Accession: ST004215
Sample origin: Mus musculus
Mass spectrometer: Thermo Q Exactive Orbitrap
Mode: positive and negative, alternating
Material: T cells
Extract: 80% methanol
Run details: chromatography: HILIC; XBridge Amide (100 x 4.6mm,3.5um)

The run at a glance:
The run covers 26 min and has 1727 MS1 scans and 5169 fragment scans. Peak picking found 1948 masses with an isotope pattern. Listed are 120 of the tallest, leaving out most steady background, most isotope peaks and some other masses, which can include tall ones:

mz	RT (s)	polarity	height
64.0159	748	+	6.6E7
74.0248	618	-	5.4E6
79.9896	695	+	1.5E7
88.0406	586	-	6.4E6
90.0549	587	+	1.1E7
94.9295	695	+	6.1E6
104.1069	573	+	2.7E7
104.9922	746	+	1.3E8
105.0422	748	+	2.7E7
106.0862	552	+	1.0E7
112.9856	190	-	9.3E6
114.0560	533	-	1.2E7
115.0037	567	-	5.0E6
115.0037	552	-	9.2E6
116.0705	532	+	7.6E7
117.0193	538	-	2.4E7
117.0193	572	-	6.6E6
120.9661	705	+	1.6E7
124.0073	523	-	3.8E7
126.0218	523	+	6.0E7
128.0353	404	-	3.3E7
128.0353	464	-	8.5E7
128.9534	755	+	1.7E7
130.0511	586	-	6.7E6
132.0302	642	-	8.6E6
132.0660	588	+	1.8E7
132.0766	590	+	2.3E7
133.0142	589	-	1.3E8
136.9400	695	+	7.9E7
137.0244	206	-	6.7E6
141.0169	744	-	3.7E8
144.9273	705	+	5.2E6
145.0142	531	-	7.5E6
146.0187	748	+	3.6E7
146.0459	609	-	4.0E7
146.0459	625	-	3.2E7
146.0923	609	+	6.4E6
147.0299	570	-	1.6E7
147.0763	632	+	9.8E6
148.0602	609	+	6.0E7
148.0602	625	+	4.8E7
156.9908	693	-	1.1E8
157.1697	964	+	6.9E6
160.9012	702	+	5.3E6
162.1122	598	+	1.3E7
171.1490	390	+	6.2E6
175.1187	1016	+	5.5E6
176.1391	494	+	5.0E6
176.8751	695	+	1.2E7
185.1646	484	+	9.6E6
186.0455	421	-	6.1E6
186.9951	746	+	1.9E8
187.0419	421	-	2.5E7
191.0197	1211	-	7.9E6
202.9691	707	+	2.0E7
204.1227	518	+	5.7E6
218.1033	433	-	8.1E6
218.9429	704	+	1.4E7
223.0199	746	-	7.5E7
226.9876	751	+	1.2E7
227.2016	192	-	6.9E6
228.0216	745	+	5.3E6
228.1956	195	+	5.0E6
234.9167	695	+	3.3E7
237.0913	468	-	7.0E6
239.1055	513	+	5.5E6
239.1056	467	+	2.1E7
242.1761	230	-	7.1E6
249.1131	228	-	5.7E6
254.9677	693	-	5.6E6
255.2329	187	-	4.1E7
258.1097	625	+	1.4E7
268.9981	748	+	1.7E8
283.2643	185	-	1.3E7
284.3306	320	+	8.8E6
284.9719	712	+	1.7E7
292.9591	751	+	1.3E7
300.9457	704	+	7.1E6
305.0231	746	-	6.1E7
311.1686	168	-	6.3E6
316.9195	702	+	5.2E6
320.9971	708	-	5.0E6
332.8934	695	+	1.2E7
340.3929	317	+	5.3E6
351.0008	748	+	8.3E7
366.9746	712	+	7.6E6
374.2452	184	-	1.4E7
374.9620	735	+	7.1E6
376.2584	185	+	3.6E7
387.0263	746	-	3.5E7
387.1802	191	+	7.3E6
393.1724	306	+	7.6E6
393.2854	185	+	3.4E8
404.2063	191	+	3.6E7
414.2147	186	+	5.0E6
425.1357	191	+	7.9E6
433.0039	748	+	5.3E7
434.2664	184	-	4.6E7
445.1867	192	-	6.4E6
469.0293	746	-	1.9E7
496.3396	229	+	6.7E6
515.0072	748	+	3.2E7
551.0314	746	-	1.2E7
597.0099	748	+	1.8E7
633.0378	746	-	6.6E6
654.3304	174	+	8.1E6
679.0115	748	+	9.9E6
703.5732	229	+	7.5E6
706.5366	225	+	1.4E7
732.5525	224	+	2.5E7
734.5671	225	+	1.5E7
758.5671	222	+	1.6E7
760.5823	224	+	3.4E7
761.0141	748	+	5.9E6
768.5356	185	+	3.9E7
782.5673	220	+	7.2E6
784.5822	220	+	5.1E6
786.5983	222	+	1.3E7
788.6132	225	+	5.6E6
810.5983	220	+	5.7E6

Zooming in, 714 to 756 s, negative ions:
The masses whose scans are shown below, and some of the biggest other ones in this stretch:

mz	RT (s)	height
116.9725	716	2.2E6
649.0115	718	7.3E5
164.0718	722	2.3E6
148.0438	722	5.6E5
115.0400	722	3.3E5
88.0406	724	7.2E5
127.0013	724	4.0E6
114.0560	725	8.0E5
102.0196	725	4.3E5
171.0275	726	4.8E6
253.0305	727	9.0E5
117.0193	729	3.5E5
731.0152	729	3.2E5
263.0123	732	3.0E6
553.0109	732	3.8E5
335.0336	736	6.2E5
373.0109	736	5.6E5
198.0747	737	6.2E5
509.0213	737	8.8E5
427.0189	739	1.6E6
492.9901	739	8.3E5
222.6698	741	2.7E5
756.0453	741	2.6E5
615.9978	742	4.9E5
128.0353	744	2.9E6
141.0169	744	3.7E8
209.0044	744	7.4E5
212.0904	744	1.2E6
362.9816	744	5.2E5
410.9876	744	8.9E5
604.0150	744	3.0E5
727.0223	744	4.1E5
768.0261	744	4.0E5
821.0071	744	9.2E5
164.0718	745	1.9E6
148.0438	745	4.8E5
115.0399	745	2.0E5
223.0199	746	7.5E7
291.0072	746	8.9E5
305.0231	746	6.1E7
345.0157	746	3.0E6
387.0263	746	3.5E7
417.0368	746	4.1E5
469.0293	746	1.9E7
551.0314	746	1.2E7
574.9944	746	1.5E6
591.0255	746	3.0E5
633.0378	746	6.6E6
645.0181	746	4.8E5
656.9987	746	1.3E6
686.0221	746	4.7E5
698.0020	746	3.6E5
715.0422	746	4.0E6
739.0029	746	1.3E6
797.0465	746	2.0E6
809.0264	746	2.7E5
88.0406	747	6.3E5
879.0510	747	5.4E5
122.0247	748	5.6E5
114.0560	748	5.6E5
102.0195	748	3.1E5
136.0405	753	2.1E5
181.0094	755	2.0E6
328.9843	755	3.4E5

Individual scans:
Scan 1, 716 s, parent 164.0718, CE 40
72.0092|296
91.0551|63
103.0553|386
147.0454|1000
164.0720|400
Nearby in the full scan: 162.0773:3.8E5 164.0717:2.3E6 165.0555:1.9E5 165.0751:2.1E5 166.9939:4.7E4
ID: [M-H]- of C9H11NO2, probably Phenylalanine, NC(Cc1ccccc1)C(=O)O.
Candidates for C9H11NO2 [M-H]-, with the chance of each: Phenylalanine, NC(Cc1ccccc1)C(=O)O (0.74); not listed (0.26)
Peak assignments: 72.0092 C2H2NO2-; 91.0551 C7H7- (piece *Cc1ccccc1); 103.0553 C8H7-; 147.0454 C9H7O2-; 164.0720 precursor

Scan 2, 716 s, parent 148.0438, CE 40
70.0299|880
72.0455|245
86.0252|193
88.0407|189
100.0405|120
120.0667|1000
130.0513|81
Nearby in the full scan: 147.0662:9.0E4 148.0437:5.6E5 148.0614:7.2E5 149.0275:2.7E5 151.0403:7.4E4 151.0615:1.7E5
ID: Ion formula C5H10NO2S-; adduct and structure open. The spectrum may be mixed.
Peak assignments: 70.0299 C3H4NO-; 72.0455 C3H6NO-; 86.0252 C3H4NO2-; 88.0407 C3H6NO2-; 100.0405 C4H6NO2-

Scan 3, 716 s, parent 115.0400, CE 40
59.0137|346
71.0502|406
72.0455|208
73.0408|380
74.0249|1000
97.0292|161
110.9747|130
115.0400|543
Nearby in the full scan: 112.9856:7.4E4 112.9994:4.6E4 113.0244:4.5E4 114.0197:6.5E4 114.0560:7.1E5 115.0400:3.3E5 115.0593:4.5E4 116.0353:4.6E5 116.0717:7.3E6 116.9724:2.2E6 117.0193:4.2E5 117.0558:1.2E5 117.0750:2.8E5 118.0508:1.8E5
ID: Likely formula C5H8O3 ([M-H]-, ion C5H7O3-).

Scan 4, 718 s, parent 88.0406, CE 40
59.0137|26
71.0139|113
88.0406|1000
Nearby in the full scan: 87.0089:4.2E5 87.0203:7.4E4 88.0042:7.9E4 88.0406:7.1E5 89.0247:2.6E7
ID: Tentatively Alanine, CC(N)C(=O)O or a related isomer (C3H7NO2, [M-H]-). Class: Carboxylic acids and derivatives.
Candidates for C3H7NO2 [M-H]-, with the chance of each: Alanine, CC(N)C(=O)O (0.41); beta-Alanine, NCCC(=O)O (0.06); not listed (0.53)
Peak assignments: 59.0137 C2H3O2-; 71.0139 C3H3O2-; 88.0406 precursor

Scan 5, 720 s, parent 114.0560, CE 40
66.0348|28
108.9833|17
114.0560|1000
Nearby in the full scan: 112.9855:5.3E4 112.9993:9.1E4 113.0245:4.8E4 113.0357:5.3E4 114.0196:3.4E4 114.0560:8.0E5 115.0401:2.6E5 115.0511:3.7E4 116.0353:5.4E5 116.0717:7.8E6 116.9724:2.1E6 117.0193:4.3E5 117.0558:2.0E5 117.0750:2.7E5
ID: Likely formula C5H9NO2 ([M-H]-, ion C5H8NO2-). This scan alone may not settle the call.
Peak assignments: 66.0348 C4H4N-; 114.0560 precursor

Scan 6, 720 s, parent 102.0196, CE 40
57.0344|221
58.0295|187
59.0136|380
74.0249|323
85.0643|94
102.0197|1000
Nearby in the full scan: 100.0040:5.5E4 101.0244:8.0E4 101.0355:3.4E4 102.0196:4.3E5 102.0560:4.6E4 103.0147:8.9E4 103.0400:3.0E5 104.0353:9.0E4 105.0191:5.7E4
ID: [M-H]- of C3H5NO3; best candidate, uncertain: N-formylglycine, O=CNCC(=O)O.
Candidates for C3H5NO3 [M-H]-, with the chance of each: N-formylglycine, O=CNCC(=O)O (0.68); not listed (0.32)
Peak assignments: 58.0295 C2H4NO-; 59.0136 C2H3O2-; 74.0249 C2H4NO2-; 102.0197 precursor

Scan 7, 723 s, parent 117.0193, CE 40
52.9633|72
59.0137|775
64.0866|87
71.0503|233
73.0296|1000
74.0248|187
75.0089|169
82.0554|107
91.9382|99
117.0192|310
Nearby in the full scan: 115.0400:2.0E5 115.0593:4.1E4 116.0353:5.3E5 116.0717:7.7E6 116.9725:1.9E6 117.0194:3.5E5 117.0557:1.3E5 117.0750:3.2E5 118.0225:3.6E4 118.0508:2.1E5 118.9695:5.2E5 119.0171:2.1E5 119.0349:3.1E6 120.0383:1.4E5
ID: [M-H]- of C4H6O4; best candidate, uncertain: Succinic acid, O=C(O)CCC(=O)O. The spectrum may be mixed.
Candidates for C4H6O4 [M-H]-, with the chance of each: Succinic acid, O=C(O)CCC(=O)O (0.55); not listed (0.45)
Peak assignments: 59.0137 C2H3O2-; 73.0296 C3H5O2-; 75.0089 C2H3O3-; 117.0192 precursor

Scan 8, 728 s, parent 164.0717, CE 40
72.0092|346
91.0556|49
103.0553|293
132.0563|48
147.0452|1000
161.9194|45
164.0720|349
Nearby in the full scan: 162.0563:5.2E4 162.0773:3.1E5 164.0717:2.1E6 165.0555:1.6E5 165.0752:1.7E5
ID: [M-H]- of C9H11NO2, probably Phenylalanine, NC(Cc1ccccc1)C(=O)O. Class: Carboxylic acids and derivatives.
Candidates for C9H11NO2 [M-H]-, with the chance of each: Phenylalanine, NC(Cc1ccccc1)C(=O)O (0.74); not listed (0.26)
Peak assignments: 72.0092 C2H2NO2-; 91.0556 C7H7- (piece *Cc1ccccc1); 103.0553 C8H7-; 147.0452 C9H7O2-; 164.0720 precursor

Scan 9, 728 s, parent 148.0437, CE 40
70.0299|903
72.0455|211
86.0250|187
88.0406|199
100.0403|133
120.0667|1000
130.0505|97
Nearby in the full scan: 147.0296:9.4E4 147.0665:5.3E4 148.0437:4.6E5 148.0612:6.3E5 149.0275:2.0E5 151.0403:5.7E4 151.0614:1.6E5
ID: Ion formula C5H10NO2S-; adduct and structure open. The spectrum may be mixed.
Peak assignments: 70.0299 C3H4NO-; 72.0455 C3H6NO-; 86.0250 C3H4NO2-; 88.0406 C3H6NO2-; 100.0403 C4H6NO2-

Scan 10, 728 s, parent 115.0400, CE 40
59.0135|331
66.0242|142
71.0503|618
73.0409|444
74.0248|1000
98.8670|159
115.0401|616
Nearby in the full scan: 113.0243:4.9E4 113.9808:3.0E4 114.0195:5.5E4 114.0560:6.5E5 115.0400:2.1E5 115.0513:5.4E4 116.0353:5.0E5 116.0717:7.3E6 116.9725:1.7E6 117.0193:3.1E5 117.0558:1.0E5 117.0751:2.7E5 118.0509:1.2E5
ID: Likely formula C5H8O3 ([M-H]-, ion C5H7O3-).

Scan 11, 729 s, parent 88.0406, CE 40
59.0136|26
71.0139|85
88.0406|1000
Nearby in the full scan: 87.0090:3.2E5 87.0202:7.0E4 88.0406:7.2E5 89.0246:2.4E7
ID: Tentatively Alanine, CC(N)C(=O)O or a related isomer (C3H7NO2, [M-H]-).
Candidates for C3H7NO2 [M-H]-, with the chance of each: Alanine, CC(N)C(=O)O (0.41); beta-Alanine, NCCC(=O)O (0.06); not listed (0.53)
Peak assignments: 59.0136 C2H3O2-; 71.0139 C3H3O2-; 88.0406 precursor

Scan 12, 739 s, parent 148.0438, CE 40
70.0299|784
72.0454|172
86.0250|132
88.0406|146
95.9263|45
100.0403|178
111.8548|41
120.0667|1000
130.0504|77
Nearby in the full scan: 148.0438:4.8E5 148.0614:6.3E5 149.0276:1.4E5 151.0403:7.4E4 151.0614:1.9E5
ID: Ion formula C5H10NO2S-; adduct and structure open. Class: Carboxylic acids and derivatives. The spectrum may be mixed.
Peak assignments: 70.0299 C3H4NO-; 72.0454 C3H6NO-; 86.0250 C3H4NO2-; 88.0406 C3H6NO2-; 100.0403 C4H6NO2-

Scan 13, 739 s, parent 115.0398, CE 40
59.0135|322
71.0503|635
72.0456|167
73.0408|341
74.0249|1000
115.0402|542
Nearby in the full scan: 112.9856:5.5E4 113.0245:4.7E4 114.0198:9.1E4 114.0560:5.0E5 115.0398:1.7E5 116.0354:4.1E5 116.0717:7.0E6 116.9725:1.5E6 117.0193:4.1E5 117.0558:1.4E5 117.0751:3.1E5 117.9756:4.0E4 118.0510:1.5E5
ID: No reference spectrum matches. No formula scored well. Neutral losses: CO2 to 71.0503. Low-mass fragments fit 74.0249 C2H4NO2-, 73.0408 C2H5N2O-, 71.0503 C4H7O-, 59.0135 C2H3O2-.

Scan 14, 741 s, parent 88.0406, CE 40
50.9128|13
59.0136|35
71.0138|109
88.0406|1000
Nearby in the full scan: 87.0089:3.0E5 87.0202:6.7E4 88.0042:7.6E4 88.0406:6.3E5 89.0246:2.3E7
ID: Tentatively beta-Alanine, NCCC(=O)O or a related isomer (C3H7NO2, [M-H]-).
Candidates for C3H7NO2 [M-H]-, with the chance of each: beta-Alanine, NCCC(=O)O (0.17); Alanine, CC(N)C(=O)O (0.17); Lactamide, CC(O)C(N)=O (0.04); not listed (0.62)
Peak assignments: 59.0136 C2H3O2-; 71.0138 C3H3O2-; 88.0406 precursor

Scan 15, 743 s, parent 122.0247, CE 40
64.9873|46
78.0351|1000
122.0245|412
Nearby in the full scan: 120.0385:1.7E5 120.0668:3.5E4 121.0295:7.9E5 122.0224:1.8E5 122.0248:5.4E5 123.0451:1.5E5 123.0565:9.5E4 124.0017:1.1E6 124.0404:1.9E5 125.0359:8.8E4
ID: Likely formula C6H5NO2 ([M-H]-, ion C6H4NO2-). This scan alone may not settle the call.
Candidates for C6H5NO2 [M-H]-, with the chance of each: nicotinic acid, O=C(O)c1cccnc1 (0.37); Isonicotinic acid, O=C(O)c1ccncc1 (0.07); not listed (0.56)
Peak assignments: 78.0351 C5H4N-; 122.0245 precursor

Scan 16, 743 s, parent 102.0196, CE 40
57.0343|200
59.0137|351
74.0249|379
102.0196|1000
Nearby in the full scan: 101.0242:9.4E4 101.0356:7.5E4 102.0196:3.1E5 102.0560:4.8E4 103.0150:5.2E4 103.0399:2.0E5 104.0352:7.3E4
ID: Likely formula C3H5NO3 ([M-H]-, ion C3H4NO3-).
Peak assignments: 59.0137 C2H3O2-; 74.0249 C2H4NO2-; 102.0196 precursor

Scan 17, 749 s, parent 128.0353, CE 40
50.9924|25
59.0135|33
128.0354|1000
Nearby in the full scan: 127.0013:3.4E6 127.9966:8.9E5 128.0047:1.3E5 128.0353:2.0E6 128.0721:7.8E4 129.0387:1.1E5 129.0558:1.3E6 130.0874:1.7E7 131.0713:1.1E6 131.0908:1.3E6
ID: Ion formula C5H6NO3-; adduct and structure open. This scan alone may not settle the call.
Peak assignments: 59.0135 C2H3O2-; 128.0354 precursor

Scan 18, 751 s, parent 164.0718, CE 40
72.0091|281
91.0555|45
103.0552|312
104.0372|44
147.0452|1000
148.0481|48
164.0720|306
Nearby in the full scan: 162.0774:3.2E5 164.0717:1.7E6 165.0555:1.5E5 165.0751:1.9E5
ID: [M-H]- of C9H11NO2, probably Phenylalanine, NC(Cc1ccccc1)C(=O)O.
Candidates for C9H11NO2 [M-H]-, with the chance of each: Phenylalanine, NC(Cc1ccccc1)C(=O)O (0.74); not listed (0.26)
Peak assignments: 72.0091 C2H2NO2-; 91.0555 C7H7- (piece *Cc1ccccc1); 103.0552 C8H7-; 147.0452 C9H7O2-; 164.0720 precursor

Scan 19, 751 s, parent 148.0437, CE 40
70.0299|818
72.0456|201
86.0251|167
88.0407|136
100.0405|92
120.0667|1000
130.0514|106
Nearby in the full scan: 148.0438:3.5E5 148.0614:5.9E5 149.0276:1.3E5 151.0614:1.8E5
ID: Ion formula C5H10NO2S-; adduct and structure open. The spectrum may be mixed.
Peak assignments: 70.0299 C3H4NO-; 72.0456 C3H6NO-; 86.0251 C3H4NO2-; 88.0407 C3H6NO2-; 100.0405 C4H6NO2-

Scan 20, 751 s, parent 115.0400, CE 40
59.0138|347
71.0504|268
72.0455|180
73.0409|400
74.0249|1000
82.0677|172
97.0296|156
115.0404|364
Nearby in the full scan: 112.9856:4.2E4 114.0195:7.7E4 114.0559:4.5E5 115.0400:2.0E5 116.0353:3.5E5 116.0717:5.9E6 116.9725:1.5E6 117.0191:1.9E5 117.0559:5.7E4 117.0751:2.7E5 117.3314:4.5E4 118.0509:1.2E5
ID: Likely formula C5H8O3 ([M-H]-, ion C5H7O3-). Much of the strong signal is not assigned to this ion.

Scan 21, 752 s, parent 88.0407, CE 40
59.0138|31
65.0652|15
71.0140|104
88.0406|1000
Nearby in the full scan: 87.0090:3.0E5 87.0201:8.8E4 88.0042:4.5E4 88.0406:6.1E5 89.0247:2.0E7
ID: Likely formula C3H7NO2 ([M-H]-, ion C3H6NO2-).
Peak assignments: 59.0138 C2H3O2-; 71.0140 C3H3O2-; 88.0406 precursor

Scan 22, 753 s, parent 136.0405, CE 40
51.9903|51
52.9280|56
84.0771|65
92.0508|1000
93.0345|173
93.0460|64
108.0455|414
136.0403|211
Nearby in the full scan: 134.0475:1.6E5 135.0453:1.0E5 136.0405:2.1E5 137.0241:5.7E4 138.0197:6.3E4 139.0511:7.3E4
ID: Likely formula C7H7NO2 ([M-H]-, ion C7H6NO2-).
Candidates for C7H7NO2 [M-H]-, with the chance of each: 2-Aminobenzoic acid, Nc1ccccc1C(=O)O (0.05); N-hydroxy-N-phenylformamide, O=CN(O)c1ccccc1 (0.03); 4-aminobenzoic acid, Nc1ccc(C(=O)O)cc1 (0.03); not listed (0.89)
Peak assignments: 92.0508 C6H6N-; 93.0345 C6H5O-; 108.0455 C6H6NO-; 136.0403 precursor

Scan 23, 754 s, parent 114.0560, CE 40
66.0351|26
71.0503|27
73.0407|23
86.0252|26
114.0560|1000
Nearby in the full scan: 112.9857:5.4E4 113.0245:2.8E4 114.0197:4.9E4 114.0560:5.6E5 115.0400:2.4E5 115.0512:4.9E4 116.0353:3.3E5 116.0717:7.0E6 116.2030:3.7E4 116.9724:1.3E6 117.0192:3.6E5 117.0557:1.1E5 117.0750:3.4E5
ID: Likely formula C5H9NO2 ([M-H]-, ion C5H8NO2-).
Peak assignments: 66.0351 C4H4N-; 71.0503 C4H7O-; 86.0252 C3H4NO2-; 114.0560 precursor

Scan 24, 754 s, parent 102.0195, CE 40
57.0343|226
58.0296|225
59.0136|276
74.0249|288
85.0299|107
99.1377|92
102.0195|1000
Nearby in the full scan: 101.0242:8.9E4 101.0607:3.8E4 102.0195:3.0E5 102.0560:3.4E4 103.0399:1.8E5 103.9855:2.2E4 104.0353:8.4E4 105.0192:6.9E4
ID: [M-H]- of C3H5NO3; best candidate, uncertain: N-formylglycine, O=CNCC(=O)O. Class: Carboxylic acids and derivatives.
Candidates for C3H5NO3 [M-H]-, with the chance of each: N-formylglycine, O=CNCC(=O)O (0.69); not listed (0.31)
Peak assignments: 58.0296 C2H4NO-; 59.0136 C2H3O2-; 74.0249 C2H4NO2-; 102.0195 precursor

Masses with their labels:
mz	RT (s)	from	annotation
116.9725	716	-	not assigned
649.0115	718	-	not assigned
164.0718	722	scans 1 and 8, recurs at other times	likely Phenylalanine, C9H11NO2 [M-H]- (perhaps background, or a peak's tail)
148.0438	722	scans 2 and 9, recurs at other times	C5H10NO2S- (the spectrum may be mixed) (perhaps background, or a peak's tail)
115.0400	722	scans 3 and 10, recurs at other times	probably C5H8O3 [M-H]- (perhaps background, or a peak's tail)
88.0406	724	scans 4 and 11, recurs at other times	tentatively Alanine or an isomer, C3H7NO2 [M-H]- (perhaps background, or a peak's tail)
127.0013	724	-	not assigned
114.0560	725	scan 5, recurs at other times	probably C5H9NO2 [M-H]- (perhaps background, or a peak's tail)
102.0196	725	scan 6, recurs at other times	tentatively N-formylglycine, C3H5NO3 [M-H]- (perhaps background, or a peak's tail)
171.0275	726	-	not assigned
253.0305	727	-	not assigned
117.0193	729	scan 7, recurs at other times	tentatively Succinic acid, C4H6O4 [M-H]- (the spectrum may be mixed) (perhaps background, or a peak's tail)
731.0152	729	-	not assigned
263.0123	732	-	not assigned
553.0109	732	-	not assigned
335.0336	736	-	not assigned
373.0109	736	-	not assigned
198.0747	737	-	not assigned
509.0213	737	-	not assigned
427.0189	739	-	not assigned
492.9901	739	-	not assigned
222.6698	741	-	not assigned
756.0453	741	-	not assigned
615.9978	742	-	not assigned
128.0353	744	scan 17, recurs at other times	probably C5H6NO3- (perhaps background, or a peak's tail)
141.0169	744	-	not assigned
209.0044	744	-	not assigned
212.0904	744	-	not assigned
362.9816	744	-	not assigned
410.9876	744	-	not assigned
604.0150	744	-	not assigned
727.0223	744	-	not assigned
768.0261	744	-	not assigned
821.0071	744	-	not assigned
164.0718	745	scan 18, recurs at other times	likely Phenylalanine, C9H11NO2 [M-H]- (perhaps background, or a peak's tail)
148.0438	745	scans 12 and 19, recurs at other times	C5H10NO2S- (the spectrum may be mixed) (perhaps background, or a peak's tail)
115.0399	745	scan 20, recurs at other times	probably C5H8O3 [M-H]- (the spectrum may be mixed) (perhaps background, or a peak's tail)
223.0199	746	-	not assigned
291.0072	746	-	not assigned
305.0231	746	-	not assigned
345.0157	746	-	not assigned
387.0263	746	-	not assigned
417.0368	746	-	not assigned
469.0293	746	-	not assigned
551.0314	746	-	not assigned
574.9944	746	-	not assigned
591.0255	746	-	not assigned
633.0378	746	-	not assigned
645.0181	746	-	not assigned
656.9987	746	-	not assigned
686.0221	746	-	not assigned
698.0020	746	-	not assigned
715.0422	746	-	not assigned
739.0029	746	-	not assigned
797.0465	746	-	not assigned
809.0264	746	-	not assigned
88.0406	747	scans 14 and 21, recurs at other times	tentatively beta-Alanine or an isomer, C3H7NO2 [M-H]- (perhaps background, or a peak's tail)
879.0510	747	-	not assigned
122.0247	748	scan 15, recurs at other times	probably C6H5NO2 [M-H]- (perhaps background, or a peak's tail)
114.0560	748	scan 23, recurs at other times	probably C5H9NO2 [M-H]- (perhaps background, or a peak's tail)
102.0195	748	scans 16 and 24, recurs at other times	tentatively N-formylglycine, C3H5NO3 [M-H]- (perhaps background, or a peak's tail)
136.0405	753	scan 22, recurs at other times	probably C7H7NO2 [M-H]- (perhaps background, or a peak's tail)
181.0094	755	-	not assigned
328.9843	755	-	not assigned